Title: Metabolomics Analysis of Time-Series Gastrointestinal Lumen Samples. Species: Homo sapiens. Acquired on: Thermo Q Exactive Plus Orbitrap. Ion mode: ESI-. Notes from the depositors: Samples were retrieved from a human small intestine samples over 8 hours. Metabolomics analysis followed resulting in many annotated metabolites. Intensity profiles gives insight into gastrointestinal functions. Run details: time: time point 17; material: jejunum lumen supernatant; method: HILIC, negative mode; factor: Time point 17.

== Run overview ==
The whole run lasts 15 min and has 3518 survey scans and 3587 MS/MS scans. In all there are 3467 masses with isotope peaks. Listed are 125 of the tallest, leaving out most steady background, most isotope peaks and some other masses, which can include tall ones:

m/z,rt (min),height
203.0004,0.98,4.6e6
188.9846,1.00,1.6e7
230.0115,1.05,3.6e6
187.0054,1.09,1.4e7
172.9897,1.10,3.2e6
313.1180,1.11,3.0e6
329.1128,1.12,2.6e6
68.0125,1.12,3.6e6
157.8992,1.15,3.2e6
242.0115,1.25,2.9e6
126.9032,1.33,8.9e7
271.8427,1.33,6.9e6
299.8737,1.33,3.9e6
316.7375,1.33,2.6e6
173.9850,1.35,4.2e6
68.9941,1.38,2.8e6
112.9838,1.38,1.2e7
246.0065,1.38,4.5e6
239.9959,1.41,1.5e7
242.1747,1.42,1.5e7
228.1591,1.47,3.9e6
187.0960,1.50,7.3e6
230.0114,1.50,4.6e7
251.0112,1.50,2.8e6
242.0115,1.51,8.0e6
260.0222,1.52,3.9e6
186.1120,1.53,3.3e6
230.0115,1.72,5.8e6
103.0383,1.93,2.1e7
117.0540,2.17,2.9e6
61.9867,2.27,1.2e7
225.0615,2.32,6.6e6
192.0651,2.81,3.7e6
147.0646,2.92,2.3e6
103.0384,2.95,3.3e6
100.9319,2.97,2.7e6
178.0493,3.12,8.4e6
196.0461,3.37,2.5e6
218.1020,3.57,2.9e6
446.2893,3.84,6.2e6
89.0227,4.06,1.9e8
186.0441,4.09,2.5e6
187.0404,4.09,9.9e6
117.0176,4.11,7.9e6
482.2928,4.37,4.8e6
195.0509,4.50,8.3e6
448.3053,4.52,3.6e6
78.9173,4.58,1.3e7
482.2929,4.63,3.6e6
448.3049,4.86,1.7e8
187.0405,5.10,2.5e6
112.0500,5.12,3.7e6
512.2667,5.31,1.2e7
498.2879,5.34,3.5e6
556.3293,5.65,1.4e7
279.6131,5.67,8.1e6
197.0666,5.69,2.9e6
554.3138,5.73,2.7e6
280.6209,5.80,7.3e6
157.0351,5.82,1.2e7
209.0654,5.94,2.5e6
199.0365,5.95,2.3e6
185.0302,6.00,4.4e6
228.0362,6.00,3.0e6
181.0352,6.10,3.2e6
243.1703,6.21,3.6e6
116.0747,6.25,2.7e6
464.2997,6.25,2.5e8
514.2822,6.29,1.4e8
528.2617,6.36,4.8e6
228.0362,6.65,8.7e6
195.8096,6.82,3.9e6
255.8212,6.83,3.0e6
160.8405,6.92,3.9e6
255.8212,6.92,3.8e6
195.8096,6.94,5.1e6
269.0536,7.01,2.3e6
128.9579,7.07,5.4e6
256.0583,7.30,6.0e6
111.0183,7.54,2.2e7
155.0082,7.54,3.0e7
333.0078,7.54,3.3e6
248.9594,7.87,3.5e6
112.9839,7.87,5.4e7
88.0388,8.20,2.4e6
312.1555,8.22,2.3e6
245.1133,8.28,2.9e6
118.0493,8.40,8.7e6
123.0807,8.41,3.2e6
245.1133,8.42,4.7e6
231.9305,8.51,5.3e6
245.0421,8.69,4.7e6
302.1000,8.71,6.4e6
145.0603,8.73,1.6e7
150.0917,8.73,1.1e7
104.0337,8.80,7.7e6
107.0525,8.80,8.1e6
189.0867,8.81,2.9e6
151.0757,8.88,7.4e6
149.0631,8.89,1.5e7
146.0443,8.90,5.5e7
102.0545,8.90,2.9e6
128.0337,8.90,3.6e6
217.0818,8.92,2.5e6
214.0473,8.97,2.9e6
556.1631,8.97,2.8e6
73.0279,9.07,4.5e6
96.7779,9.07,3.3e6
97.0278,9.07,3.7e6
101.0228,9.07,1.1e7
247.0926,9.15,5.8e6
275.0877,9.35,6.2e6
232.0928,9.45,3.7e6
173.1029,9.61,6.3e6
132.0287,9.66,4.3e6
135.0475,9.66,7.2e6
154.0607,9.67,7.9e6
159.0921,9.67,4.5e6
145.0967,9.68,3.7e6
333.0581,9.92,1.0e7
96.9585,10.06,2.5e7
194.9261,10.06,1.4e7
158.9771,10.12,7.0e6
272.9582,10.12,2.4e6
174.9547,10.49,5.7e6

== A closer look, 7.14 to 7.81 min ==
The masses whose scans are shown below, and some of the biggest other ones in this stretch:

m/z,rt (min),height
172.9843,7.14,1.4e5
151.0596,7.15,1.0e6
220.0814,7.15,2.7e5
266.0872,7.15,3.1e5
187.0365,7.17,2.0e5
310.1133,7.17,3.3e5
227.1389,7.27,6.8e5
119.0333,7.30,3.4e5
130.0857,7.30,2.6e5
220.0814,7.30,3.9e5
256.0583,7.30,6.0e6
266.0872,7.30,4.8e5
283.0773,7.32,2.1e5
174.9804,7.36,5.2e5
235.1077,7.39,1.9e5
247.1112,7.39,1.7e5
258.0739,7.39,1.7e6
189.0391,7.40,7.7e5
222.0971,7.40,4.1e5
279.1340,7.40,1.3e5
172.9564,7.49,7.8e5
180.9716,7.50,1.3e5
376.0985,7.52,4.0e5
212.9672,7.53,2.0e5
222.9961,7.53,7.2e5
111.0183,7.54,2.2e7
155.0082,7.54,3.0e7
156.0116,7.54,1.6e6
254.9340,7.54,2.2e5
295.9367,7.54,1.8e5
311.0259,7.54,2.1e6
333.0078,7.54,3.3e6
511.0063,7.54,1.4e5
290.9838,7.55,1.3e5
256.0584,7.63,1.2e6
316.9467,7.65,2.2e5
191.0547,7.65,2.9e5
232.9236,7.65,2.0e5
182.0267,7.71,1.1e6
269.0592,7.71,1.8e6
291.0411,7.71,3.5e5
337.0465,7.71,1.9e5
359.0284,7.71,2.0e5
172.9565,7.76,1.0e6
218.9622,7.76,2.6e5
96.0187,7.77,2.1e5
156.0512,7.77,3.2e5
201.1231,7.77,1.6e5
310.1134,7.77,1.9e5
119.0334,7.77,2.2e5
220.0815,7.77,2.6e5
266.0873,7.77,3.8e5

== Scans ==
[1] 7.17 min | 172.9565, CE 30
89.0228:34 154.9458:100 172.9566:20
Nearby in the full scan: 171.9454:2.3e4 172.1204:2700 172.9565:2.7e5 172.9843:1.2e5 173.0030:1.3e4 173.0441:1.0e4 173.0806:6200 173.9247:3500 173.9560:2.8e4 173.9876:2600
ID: Reads as inorganic or metal-containing ion. This scan alone may not settle the call.

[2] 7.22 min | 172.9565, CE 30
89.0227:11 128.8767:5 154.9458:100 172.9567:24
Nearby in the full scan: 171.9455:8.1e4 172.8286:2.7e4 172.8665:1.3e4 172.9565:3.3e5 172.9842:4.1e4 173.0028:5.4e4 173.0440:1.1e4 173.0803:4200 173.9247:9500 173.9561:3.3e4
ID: Reads as inorganic or metal-containing ion. This scan alone may not settle the call.

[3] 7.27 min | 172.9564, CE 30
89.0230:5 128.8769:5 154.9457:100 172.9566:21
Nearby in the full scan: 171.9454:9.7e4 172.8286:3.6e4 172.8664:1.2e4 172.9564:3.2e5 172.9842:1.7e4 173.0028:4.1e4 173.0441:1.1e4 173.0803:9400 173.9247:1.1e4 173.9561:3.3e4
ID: Reads as inorganic or metal-containing ion. This scan alone may not settle the call.

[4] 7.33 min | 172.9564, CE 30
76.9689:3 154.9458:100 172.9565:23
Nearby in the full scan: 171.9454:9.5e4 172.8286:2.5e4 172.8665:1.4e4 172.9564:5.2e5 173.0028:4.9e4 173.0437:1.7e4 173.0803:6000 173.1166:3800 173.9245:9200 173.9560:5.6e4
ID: Reads as inorganic or metal-containing ion. This scan alone may not settle the call.

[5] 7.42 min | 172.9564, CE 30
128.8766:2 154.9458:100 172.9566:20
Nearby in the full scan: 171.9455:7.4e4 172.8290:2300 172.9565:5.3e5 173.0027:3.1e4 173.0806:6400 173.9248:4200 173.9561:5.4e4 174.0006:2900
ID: Reads as inorganic or metal-containing ion. This scan alone may not settle the call.

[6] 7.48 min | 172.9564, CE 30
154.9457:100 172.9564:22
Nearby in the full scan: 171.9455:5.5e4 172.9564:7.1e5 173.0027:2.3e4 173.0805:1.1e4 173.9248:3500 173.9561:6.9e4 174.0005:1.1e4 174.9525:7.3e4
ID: Reads as inorganic or metal-containing ion. This scan alone may not settle the call.

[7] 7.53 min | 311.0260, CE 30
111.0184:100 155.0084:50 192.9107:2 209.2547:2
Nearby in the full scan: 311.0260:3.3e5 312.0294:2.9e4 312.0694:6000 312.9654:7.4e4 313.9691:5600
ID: The ion is C10H7N4O8-. Another ion of the same compound would help confirm this.
Peak formulas, by exact mass: 155.0084: C5H3N2O4-; 111.0184: C4H3N2O2-

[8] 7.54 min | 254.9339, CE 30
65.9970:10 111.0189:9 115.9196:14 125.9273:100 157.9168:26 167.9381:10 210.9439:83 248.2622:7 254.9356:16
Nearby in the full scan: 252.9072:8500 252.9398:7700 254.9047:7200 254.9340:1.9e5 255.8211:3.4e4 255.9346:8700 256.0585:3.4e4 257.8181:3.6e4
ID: Reads as inorganic or metal-containing ion.

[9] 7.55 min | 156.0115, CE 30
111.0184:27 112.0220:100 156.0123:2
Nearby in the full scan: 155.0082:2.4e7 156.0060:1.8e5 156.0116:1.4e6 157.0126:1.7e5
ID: C6H6NO2S-; most likely C6H7NO2S as [M-H]-. No structure assigned.
Peak formulas, by exact mass: 156.0123: C6H6NO2S- precursor; 112.0220: C5H6NS- (CO2 lost)

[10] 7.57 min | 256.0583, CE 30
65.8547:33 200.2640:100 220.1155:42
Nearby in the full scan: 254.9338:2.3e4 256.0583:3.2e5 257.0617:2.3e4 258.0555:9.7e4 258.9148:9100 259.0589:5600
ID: The ion is C8H15ClNO6-. This scan alone may not settle the call. Some main peaks are unassigned, so the spectrum may be mixed.

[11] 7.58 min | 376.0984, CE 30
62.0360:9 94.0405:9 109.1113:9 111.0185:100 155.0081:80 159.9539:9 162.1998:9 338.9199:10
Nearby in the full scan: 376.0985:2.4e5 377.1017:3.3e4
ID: Formula candidates: C13H18N3O10-, score 0.61. The first would be C13H19N3O10 as [M-H]-. Assuming C13H18N3O10-: fragment formulas: 155.0081 C5H3N2O4-, 111.0185 C4H3N2O2-, 94.0405 C4H4N3-.

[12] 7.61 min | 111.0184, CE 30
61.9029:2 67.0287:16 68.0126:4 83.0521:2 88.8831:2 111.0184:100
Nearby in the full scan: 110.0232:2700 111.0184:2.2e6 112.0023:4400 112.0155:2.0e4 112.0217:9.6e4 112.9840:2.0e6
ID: Losses from the precursor: HNCO to 68.0126, CO2 to 67.0287. Low-mass fragments fit 68.0126 C3H2NO-, 67.0287 C3H3N2-.

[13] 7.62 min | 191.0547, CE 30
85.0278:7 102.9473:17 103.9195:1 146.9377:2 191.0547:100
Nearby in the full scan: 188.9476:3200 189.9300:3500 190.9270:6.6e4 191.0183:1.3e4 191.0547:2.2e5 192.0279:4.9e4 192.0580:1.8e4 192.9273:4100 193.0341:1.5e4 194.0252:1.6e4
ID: Tentative composition C7H11O6-.

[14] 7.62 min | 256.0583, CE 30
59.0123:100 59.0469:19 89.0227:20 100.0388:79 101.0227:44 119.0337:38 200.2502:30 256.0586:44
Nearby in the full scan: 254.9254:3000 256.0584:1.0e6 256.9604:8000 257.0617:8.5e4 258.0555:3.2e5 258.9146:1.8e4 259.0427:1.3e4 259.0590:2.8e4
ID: [M+Cl]- of C8H15NO6; a weak lead is N-acetylglucosamine, CC(=O)NC1C(O)OC(CO)C(O)C1O or something close to it.
Candidates for C8H15NO6 [M+Cl]-, with the chance of each: 0.18 N-acetylglucosamine, CC(=O)NC1C(O)OC(CO)C(O)C1O; 0.18 N-Acetyl-D-Mannosamine, CC(=O)NC(C=O)C(O)C(O)C(O)CO; 0.64 none of these
Peak formulas, by exact mass: 256.0586: C8H15ClNO6- precursor; 119.0337: C4H7O4-; 101.0227: C4H5O3-; 100.0388: C4H6NO2-; 89.0227: C3H5O3-; 59.0123: C2H3O2-

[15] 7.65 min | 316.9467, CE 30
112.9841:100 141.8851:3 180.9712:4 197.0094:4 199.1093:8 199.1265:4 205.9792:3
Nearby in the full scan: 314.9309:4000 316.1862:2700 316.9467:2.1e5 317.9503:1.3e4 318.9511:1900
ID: Probably not a sample metabolite as such: salt cluster ion, C5H5O10Na4-.

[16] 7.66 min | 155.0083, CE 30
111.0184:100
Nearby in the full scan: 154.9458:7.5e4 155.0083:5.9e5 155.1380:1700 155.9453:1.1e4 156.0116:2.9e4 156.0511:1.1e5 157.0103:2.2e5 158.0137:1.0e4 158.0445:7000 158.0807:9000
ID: C5H3N2O4-; most likely C5H4N2O4 as [M-H]-. No structure assigned. This scan alone may not settle the call.
Candidates for C5H4N2O4 [M-H]-, with the chance of each: 0.26 Orotic acid, O=C(O)c1cc(O)nc(O)n1; 0.03 1H-pyrazole-3,5-dicarboxylic acid, O=C(O)c1cc(C(=O)O)[nH]n1; 0.71 none of these
Peak formulas, by exact mass: 111.0184: C4H3N2O2- (CO2 lost)

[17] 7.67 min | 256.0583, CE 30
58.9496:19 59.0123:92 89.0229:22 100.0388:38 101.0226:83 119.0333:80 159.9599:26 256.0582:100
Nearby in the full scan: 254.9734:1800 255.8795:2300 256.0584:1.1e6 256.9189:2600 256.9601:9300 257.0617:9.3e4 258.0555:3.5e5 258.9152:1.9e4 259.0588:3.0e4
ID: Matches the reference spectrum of N-acetylglucosamine. Formula C8H15NO6, ion [M+Cl]-, structure CC(O)=NC1C(O)OC(CO)C(O)C1O. Could also be N-Acetyl-D-Mannosamine (CC(=O)NC(C=O)C(O)C(O)C(O)CO). Belongs to Organooxygen compounds.
Peak formulas, by exact mass: 256.0582: C8H15ClNO6- precursor; 119.0333: C4H7O4-; 101.0226: C4H5O3-; 100.0388: C4H6NO2-; 89.0229: C3H5O3-; 59.0123: C2H3O2-

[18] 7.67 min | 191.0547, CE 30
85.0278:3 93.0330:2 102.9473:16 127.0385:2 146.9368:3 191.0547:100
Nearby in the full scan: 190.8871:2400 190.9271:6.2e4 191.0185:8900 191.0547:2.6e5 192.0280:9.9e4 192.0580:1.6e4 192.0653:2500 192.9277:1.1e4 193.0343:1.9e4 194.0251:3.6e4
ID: The ion is C7H11O6-.

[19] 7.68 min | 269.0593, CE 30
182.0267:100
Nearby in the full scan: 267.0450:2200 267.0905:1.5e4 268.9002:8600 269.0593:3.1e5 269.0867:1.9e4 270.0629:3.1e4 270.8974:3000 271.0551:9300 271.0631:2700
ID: C11H13N2O4S-; most likely C11H14N2O4S as [M-H]-. No structure assigned.
Candidates for C11H14N2O4S [M-H]-, with the chance of each: 0.48 3-(Cystein-S-yl)paracetamol, CC(=O)Nc1ccc(O)c(SCC(N)C(=O)O)c1; 0.04 Cc1ncc(CO)c(C2NC(C(=O)O)CS2)c1O; 0.48 none of these
Peak formulas, by exact mass: 182.0267: C8H8NO2S- (C3H5NO2 lost)

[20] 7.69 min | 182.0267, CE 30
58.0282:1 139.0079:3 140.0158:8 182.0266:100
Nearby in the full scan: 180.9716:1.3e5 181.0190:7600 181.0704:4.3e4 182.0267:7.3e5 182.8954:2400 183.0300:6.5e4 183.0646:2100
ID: Appears at about the same time as scan 19, whose fragments include this mass, so it may be a piece broken off in the ion source. Going by this scan only: The ion is C8H8NO2S-. May be an in-source fragment.
Peak formulas, by exact mass: 182.0266: C8H8NO2S- precursor; 140.0158: C6H6NOS- (C2H2O lost); 58.0282: C2H4NO-

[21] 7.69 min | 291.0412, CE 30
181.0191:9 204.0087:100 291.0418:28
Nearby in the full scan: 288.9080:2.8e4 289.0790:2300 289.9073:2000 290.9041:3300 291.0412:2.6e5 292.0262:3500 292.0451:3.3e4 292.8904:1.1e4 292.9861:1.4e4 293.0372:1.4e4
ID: Comes out with scan 19, and the two masses fit one molecule, C11H14N2O4S, as [M-H]- there and [M+Na-2H]- here. Tentatively 3-(Cystein-S-yl)paracetamol, CC(=O)Nc1ccc(O)c(SCC(N)C(=O)O)c1 (C11H14N2O4S, [M+Na-2H]-). Class: Carboxylic acids and derivatives. Another ion of the same compound would help confirm this.

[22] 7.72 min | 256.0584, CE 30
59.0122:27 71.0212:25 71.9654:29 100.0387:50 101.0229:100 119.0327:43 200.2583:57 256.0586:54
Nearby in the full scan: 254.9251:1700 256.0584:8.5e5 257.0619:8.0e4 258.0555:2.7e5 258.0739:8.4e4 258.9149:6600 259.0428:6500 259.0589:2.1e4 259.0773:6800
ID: [M+Cl]- of C8H15NO6; a weak lead is N-acetylglucosamine, CC(=O)NC1C(O)OC(CO)C(O)C1O or something close to it. Class: Organooxygen compounds.
Candidates for C8H15NO6 [M+Cl]-, with the chance of each: 0.17 N-acetylglucosamine, CC(=O)NC1C(O)OC(CO)C(O)C1O; 0.17 N-Acetyl-D-Mannosamine, CC(=O)NC(C=O)C(O)C(O)C(O)CO; 0.66 none of these
Peak formulas, by exact mass: 256.0586: C8H15ClNO6- precursor; 119.0327: C4H7O4-; 101.0229: C4H5O3-; 100.0387: C4H6NO2-; 59.0122: C2H3O2-

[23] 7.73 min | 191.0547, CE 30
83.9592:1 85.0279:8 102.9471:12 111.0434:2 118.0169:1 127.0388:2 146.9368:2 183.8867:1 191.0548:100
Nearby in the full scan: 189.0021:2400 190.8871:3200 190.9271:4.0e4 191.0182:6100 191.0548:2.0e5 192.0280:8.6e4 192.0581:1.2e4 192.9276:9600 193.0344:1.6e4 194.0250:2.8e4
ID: The ion is C7H11O6-.

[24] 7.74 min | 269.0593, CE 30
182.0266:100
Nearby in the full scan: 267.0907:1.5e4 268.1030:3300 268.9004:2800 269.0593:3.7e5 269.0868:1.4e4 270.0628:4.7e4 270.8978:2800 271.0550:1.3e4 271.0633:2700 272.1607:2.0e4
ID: Elutes with scan 21, and the two masses fit one molecule, C11H14N2O4S, as [M+Na-2H]- there and [M-H]- here. So this ion is probably C11H13N2O4S-.
Candidates for C11H14N2O4S [M-H]-, with the chance of each: 0.39 3-(Cystein-S-yl)paracetamol, CC(=O)Nc1ccc(O)c(SCC(N)C(=O)O)c1; 0.61 none of these
Peak formulas, by exact mass: 182.0266: C8H8NO2S- (C3H5NO2 lost)

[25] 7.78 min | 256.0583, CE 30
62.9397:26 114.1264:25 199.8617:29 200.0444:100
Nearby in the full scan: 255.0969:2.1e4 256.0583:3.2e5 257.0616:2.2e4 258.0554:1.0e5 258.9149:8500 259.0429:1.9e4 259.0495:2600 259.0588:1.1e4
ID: Tentative composition C10H6N7O2-.

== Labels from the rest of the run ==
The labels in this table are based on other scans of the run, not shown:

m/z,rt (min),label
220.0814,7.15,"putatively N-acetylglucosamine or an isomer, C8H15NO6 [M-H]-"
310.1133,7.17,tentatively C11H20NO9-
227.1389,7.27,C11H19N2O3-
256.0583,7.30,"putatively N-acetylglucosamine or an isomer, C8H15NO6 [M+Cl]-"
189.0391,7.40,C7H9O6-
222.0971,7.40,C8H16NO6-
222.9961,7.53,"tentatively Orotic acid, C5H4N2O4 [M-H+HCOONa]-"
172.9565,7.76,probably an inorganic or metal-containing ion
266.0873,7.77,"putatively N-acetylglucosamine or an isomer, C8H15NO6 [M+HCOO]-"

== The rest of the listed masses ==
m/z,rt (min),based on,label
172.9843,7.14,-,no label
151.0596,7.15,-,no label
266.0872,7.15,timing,probably [M+HCOO]- of the molecule that gives 220.0814 (putatively N-acetylglucosamine or an isomer)
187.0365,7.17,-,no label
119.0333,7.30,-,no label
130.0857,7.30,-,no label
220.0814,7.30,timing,probably [M-H]- of the molecule that gives 256.0583 (putatively N-acetylglucosamine or an isomer)
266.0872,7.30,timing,probably [M+HCOO]- of the molecule that gives 256.0583 (putatively N-acetylglucosamine or an isomer)
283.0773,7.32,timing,probably [M+NO3]- of the molecule that gives 256.0583 (putatively N-acetylglucosamine or an isomer)
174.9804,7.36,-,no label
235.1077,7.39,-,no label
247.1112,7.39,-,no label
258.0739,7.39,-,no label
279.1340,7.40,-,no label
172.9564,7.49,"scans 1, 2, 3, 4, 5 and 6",probably an inorganic or metal-containing ion
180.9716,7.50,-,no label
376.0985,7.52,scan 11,no label
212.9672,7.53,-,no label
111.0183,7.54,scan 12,no label
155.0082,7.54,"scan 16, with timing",probably [M-H]- of the molecule that gives 222.9961 (tentatively Orotic acid)
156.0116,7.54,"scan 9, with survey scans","probably an isotope peak of 155.0082, and not the ion that its scan alone suggests"
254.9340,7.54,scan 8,probably an inorganic or metal-containing ion
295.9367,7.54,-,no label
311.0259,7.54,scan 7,probably C10H7N4O8-
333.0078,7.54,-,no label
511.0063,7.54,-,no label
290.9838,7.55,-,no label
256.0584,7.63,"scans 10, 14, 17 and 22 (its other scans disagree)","putatively N-acetylglucosamine or an isomer, C8H15NO6 [M+Cl]-"
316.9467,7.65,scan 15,probably a salt cluster ion
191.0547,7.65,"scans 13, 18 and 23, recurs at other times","tentatively C7H11O6- (perhaps background, or a peak's tail)"
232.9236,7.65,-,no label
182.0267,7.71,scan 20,C8H8NO2S-
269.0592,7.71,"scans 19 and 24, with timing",probably [M-H]- of the molecule that gives 291.0411 (tentatively 3-(Cystein-S-yl)paracetamol)
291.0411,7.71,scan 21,"tentatively 3-(Cystein-S-yl)paracetamol, C11H14N2O4S [M+Na-2H]-"
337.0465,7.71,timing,probably [M-H+HCOONa]- of the molecule that gives 291.0411 (tentatively 3-(Cystein-S-yl)paracetamol)
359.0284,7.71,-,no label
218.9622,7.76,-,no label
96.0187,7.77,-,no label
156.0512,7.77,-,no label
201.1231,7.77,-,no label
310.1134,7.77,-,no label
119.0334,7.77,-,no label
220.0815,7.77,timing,probably [M-H]- of the molecule that gives 266.0873 (putatively N-acetylglucosamine or an isomer)

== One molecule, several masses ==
- At 7.15 min, 2 masses probably come from one molecule, putatively N-acetylglucosamine or an isomer (C8H15NO6): 220.0814 [M-H]- and 266.0872 [M+HCOO]-.
- At 7.30 min, 4 masses probably come from one molecule, putatively N-acetylglucosamine or an isomer (C8H15NO6): 256.0583 [M+Cl]-, 220.0814 [M-H]-, 266.0872 [M+HCOO]- and 283.0773 [M+NO3]-.
- At 7.53 min, 2 masses probably come from one molecule, tentatively Orotic acid (C5H4N2O4): 222.9961 [M-H+HCOONa]- and 155.0082 [M-H]-.
- At 7.71 min, 3 masses probably come from one molecule, tentatively 3-(Cystein-S-yl)paracetamol (C11H14N2O4S): 291.0411 [M+Na-2H]-, 269.0592 [M-H]- and 337.0465 [M-H+HCOONa]-.
- At 7.77 min, 2 masses probably come from one molecule, putatively N-acetylglucosamine or an isomer (C8H15NO6): 266.0873 [M+HCOO]- and 220.0815 [M-H]-.